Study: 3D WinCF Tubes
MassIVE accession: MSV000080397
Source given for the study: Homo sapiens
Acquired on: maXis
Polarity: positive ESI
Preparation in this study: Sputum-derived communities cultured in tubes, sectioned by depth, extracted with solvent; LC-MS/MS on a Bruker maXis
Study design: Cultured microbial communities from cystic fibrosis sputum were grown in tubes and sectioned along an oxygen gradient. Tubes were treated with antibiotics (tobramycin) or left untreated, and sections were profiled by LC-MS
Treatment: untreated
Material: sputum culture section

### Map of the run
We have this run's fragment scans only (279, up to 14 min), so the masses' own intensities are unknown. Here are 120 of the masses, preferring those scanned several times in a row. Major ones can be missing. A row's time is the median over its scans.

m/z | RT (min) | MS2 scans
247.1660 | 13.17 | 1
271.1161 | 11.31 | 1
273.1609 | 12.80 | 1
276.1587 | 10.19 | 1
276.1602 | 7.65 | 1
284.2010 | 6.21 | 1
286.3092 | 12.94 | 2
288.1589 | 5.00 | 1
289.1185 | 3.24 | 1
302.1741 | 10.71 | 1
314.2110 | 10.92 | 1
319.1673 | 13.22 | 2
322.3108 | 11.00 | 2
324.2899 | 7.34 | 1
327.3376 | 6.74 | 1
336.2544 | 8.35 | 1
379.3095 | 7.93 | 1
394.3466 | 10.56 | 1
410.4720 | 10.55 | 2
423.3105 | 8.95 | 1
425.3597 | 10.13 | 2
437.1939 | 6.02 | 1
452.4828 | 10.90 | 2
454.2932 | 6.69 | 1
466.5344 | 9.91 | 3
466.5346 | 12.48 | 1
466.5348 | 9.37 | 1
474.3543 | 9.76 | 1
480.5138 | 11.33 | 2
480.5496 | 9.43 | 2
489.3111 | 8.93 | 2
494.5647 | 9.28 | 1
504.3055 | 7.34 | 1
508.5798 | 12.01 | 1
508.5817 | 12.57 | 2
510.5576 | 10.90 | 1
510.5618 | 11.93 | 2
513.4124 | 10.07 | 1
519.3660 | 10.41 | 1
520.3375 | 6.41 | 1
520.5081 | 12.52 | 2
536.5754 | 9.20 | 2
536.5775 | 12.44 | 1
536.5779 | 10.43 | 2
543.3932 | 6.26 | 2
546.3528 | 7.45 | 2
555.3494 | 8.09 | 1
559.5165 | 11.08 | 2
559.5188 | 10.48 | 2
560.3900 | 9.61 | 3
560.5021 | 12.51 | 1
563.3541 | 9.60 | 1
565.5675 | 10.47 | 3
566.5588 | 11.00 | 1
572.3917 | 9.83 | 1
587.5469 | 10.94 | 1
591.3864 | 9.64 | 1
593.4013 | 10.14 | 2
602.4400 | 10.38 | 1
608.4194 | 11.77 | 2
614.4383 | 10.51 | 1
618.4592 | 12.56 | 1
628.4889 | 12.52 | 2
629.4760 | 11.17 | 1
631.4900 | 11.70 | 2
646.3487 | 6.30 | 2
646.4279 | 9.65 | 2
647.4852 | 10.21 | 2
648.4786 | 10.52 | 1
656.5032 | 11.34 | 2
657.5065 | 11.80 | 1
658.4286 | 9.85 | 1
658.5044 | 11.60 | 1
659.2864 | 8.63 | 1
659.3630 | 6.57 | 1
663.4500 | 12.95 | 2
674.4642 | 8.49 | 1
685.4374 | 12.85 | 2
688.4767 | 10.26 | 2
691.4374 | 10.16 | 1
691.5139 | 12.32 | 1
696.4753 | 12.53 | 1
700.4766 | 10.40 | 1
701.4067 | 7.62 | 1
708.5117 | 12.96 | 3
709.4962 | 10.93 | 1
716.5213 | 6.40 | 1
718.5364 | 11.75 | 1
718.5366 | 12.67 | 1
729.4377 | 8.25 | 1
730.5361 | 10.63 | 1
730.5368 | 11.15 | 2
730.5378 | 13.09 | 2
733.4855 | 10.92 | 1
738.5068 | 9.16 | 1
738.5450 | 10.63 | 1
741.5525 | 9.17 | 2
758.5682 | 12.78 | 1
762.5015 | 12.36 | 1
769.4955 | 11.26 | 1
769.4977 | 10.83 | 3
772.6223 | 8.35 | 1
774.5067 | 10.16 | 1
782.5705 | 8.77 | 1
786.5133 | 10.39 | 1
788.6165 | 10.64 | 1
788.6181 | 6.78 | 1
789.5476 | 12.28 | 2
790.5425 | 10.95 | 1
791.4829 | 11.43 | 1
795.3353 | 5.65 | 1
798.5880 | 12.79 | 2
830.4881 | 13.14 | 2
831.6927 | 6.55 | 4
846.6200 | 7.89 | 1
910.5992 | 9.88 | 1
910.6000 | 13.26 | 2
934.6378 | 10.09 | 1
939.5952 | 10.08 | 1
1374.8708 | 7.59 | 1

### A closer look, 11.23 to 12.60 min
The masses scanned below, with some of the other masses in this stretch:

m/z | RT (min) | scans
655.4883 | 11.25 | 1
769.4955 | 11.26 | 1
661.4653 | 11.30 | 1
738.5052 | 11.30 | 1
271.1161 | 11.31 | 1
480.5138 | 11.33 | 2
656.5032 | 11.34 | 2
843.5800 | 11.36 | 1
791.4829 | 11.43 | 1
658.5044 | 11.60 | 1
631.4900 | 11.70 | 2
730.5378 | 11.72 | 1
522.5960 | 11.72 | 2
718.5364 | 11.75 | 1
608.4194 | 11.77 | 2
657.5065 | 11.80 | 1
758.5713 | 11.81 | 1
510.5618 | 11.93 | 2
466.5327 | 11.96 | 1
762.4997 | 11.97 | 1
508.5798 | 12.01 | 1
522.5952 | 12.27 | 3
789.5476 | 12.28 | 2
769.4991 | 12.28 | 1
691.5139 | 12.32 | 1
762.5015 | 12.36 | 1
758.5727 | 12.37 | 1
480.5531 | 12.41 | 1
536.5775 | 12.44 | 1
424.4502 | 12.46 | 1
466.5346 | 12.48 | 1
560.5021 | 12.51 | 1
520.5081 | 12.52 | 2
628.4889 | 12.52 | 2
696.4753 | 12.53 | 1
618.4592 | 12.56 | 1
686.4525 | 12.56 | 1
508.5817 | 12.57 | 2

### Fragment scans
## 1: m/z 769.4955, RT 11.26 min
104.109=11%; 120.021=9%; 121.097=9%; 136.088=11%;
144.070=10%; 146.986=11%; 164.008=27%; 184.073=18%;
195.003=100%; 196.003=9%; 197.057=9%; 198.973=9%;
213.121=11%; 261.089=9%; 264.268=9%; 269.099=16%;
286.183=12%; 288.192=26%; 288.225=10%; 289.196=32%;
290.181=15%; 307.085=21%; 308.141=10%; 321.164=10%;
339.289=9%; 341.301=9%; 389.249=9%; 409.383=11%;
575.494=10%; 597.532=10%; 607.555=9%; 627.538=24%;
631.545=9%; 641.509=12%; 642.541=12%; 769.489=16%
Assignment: Best ion formula, uncertain: C40H75NaO10P+.
Peaks:
- 769.489: precursor
- 631.545: C37H75O7+
- 409.383: C30H49+
- 341.301: C21H41O3+
- 339.289: C21H39O3+
- 289.196: C22H25+

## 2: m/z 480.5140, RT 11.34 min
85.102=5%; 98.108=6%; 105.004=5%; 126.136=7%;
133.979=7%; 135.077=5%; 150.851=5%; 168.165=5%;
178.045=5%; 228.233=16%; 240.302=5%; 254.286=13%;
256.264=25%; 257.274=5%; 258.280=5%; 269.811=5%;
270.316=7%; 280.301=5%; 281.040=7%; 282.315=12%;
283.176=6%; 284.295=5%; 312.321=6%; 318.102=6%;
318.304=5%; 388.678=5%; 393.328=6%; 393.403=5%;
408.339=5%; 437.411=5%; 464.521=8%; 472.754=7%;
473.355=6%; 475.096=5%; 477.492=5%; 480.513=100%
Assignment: Best ion formula, uncertain: C32H66NO+.

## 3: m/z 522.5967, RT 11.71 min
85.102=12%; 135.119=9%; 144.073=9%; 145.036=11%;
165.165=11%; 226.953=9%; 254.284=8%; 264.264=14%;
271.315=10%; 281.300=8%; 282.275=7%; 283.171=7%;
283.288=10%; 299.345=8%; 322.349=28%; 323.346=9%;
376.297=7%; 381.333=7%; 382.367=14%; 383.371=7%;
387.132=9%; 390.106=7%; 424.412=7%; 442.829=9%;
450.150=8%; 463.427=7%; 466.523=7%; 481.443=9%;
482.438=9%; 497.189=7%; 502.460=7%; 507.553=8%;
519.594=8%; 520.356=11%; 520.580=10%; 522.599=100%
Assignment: Best ion formula, uncertain: C36H76N+.

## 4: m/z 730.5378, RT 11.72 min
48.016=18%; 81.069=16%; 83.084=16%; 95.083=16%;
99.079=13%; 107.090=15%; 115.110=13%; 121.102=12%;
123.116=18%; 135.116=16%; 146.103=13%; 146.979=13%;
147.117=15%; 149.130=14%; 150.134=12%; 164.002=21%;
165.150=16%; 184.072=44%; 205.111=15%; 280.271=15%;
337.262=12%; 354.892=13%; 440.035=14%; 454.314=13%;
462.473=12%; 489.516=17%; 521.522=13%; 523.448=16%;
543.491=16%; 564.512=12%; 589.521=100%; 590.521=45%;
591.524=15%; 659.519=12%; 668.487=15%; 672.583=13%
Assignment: Best ion formula, uncertain: C40H77NO8P+.
Peaks:
- 589.521: C38H69O4+
- 523.448: C29H64O5P+
- 184.072: C5H15NO4P+
- 147.117: C11H15+
- 135.116: C10H15+
- 123.116: C9H15+
- 121.102: C9H13+
- 99.079: C6H11O+
- 83.084: C6H11+
- 81.069: C6H9+

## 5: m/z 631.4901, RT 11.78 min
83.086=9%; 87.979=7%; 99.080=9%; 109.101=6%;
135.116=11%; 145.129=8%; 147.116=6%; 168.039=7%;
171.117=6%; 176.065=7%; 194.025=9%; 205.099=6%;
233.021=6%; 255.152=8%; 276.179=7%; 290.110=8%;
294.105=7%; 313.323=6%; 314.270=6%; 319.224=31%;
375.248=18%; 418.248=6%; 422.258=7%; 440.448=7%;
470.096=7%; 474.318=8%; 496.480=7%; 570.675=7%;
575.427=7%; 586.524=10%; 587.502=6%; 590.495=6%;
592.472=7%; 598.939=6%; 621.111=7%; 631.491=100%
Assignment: Best ion formula, uncertain: C39H67O6+. A better scan would help confirm this.

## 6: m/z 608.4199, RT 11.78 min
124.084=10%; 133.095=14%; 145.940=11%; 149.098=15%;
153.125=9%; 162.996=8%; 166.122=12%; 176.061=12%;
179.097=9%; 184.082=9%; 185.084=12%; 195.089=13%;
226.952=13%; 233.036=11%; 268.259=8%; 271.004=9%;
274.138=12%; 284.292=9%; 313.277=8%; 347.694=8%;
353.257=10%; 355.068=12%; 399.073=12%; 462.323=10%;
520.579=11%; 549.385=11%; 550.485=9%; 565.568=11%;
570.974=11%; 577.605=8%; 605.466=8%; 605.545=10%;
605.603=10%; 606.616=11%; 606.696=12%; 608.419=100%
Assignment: Best ion formula, uncertain: C38H55N3NaO2+. Another ion of the same compound would help confirm this.

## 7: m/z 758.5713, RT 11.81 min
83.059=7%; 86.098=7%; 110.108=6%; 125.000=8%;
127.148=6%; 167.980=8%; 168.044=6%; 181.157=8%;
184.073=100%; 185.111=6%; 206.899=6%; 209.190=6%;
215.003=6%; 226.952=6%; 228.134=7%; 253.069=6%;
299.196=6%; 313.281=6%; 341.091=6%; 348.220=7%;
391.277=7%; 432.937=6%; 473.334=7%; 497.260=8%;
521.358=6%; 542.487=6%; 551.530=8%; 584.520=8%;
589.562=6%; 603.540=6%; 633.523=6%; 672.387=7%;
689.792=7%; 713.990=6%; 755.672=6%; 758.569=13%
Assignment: Level 3: PC 34:2 | C42H80NO8P | [M+H]+.
Peaks:
- 758.569: precursor
- 589.562: C36H78O3P+
- 521.358: C27H54O7P+
- 299.196: C13H32O5P+
- 228.134: C8H23NO4P+
- 209.190: C14H25O+
- 184.073: C5H15NO4P+
- 181.157: C12H21O+
- 168.044: C11H6NO+
- 127.148: C9H19+
- 125.000: C2H6O4P+

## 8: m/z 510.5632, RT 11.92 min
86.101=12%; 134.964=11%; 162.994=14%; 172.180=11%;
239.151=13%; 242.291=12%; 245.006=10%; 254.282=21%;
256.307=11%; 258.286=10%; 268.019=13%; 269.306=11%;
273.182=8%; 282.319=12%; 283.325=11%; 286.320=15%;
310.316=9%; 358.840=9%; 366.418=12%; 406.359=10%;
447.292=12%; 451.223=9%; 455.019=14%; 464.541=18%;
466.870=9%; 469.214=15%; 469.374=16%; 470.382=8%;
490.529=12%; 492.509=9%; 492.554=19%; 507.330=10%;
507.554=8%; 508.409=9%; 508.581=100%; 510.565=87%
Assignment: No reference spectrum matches. Formula: undetermined. Losses from the precursor: H2O to 492.554. Fragments with one fitting formula: 172.180 C9H22N3+.

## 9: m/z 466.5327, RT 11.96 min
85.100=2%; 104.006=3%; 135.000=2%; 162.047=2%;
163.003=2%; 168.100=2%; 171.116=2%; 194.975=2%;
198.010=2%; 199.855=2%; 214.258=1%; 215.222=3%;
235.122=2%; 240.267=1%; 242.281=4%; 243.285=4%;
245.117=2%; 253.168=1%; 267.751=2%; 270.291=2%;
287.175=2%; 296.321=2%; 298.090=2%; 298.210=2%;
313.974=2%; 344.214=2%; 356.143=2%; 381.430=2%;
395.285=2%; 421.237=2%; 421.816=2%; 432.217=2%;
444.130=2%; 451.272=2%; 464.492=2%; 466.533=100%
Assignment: Best ion formula, uncertain: C32H68N+. A better scan would help confirm this.

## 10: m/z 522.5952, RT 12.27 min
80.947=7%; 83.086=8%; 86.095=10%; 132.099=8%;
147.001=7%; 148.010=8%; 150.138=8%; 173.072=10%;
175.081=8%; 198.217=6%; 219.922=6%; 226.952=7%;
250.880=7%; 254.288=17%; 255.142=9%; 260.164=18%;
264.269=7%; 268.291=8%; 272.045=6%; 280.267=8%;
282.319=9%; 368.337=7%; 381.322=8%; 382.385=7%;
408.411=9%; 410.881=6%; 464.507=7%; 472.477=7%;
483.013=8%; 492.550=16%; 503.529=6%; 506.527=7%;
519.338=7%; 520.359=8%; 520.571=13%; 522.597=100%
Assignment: Best ion formula, uncertain: C36H76N+. A better scan would help confirm this.

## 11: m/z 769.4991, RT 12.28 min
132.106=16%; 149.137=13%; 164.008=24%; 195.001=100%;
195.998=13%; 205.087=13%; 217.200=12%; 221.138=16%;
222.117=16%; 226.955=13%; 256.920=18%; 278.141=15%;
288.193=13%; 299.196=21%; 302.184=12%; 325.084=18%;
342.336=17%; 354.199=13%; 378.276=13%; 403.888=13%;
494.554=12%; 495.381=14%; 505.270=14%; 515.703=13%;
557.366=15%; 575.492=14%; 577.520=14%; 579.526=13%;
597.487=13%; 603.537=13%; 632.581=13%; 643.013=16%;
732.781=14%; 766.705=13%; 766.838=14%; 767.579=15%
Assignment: Best ion formula, uncertain: C40H75NaO10P+.
Peaks:
- 603.537: C39H71O4+
- 577.520: C37H69O4+
- 226.955: C2H5NaO9P+
- 195.001: C3H9NaO6P+

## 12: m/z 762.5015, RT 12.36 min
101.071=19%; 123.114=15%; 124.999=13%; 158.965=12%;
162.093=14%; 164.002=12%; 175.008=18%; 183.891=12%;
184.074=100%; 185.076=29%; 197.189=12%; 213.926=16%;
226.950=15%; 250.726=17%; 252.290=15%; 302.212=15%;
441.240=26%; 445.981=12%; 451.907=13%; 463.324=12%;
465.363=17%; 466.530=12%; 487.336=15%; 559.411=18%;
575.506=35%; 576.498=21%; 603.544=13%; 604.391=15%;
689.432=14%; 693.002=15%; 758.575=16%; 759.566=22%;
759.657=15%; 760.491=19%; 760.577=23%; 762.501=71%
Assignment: Best ion formula, uncertain: C43H73NO8P+. A better scan would help confirm this.

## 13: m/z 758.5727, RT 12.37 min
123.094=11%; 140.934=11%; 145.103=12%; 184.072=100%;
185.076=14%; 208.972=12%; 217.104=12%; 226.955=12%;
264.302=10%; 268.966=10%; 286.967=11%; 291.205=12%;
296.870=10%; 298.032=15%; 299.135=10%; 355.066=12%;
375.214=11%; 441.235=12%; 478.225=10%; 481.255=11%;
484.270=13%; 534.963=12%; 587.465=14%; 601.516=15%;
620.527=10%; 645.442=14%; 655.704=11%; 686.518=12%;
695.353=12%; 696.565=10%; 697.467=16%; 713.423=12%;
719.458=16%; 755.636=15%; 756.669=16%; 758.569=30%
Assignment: [M+H]+ of PC 34:2, C42H80NO8P (rule-based lipid annotation).
Peaks:
- 758.569: precursor
- 696.565: C41H79NO5P+
- 645.442: C35H66O8P+
- 601.516: C39H69O4+
- 291.205: C15H32O3P+
- 184.072: C5H15NO4P+

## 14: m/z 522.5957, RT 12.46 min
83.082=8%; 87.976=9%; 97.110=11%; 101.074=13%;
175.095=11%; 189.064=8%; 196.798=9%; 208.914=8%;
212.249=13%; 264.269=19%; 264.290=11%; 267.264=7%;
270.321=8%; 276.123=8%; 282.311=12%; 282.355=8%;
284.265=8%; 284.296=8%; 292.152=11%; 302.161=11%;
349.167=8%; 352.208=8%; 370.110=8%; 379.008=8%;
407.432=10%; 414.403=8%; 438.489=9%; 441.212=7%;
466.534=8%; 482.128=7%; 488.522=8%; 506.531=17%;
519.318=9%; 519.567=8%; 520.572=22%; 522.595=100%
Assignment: Best ion formula, uncertain: C36H76N+.

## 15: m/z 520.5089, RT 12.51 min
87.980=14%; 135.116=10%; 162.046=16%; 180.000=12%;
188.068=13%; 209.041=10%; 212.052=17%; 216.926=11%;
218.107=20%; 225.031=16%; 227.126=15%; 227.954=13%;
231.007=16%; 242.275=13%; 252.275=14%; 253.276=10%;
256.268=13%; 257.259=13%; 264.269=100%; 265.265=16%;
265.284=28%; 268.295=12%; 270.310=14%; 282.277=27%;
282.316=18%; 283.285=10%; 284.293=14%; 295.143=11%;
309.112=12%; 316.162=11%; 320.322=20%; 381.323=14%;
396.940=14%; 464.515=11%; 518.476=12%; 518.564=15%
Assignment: Lipid: Cer 18:1;O2/16:0 (C34H67NO3, [M+H-H2O]+).
Peaks:
- 464.515: C32H66N+
- 284.293: C18H38NO+
- 282.316: C19H40N+
- 282.277: C18H36NO+
- 264.269: C18H34N+
- 135.116: C10H15+

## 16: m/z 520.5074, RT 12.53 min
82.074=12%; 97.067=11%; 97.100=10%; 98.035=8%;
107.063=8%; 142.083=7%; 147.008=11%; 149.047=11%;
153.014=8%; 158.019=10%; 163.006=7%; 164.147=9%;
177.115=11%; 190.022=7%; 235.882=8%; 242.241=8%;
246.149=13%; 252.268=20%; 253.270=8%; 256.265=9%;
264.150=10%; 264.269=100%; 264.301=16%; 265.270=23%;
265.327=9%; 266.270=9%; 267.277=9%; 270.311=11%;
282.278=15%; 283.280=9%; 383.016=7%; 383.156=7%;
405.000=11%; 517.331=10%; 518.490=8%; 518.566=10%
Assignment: Lipid: Cer 18:1;O2/16:0 (C34H67NO3, [M+H-H2O]+).
Peaks:
- 282.278: C18H36NO+
- 264.269: C18H34N+
- 256.265: C16H34NO+
- 252.268: C17H34N+
- 97.100: C7H13+

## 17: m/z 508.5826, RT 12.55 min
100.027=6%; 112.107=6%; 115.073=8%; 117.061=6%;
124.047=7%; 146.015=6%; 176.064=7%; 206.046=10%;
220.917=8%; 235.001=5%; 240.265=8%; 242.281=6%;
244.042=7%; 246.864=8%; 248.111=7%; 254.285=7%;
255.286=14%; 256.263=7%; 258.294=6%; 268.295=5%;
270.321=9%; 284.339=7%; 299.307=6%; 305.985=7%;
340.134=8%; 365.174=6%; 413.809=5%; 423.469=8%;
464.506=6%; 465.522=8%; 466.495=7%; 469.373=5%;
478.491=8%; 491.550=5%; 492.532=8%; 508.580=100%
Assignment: Best ion formula, uncertain: C35H74N+. A better scan would help confirm this.

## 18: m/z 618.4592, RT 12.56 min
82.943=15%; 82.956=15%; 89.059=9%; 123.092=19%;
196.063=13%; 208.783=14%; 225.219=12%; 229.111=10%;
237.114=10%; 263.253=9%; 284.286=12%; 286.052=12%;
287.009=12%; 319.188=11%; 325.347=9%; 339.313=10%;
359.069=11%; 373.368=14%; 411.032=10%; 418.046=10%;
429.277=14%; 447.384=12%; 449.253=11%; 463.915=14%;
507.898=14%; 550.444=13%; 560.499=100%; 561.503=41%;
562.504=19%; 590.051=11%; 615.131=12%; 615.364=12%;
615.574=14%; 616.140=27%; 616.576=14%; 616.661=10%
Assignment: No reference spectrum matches. Formula: undetermined. Fragments with one fitting formula: 123.092 C7H11N2+, 89.059 C4H9O2+.

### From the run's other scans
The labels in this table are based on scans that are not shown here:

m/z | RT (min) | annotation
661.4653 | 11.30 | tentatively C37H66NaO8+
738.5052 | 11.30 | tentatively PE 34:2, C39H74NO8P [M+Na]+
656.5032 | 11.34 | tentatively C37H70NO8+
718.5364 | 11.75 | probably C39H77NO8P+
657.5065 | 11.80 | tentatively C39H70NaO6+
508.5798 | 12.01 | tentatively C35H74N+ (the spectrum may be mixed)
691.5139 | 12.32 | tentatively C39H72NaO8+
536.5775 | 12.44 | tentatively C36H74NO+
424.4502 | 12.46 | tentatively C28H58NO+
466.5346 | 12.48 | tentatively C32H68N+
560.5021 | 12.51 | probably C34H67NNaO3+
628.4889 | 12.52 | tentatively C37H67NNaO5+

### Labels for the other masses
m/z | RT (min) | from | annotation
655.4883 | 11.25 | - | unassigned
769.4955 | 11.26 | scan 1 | tentatively C40H75NaO10P+
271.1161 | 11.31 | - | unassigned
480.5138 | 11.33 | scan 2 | tentatively C32H66NO+
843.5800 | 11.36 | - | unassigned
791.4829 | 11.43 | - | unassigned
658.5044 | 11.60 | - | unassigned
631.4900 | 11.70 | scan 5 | tentatively C39H67O6+
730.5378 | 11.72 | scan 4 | tentatively C40H77NO8P+
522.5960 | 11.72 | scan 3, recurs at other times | tentatively C36H76N+ (perhaps background, or a peak's tail)
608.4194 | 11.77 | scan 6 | tentatively C38H55N3NaO2+
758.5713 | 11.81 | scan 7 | PC 34:2, C42H80NO8P [M+H]+
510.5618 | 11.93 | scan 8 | unassigned
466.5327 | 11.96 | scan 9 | tentatively C32H68N+
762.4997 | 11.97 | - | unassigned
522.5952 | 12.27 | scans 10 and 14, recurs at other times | tentatively C36H76N+ (perhaps background, or a peak's tail)
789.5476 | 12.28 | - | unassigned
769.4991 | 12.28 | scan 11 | tentatively C40H75NaO10P+
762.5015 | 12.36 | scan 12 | tentatively C43H73NO8P+
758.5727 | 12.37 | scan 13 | PC 34:2, C42H80NO8P [M+H]+
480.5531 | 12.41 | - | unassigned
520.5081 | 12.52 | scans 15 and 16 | Cer 18:1;O2/16:0, C34H67NO3 [M+H-H2O]+
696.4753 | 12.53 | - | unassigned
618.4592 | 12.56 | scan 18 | unassigned
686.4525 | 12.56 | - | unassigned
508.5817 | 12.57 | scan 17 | tentatively C35H74N+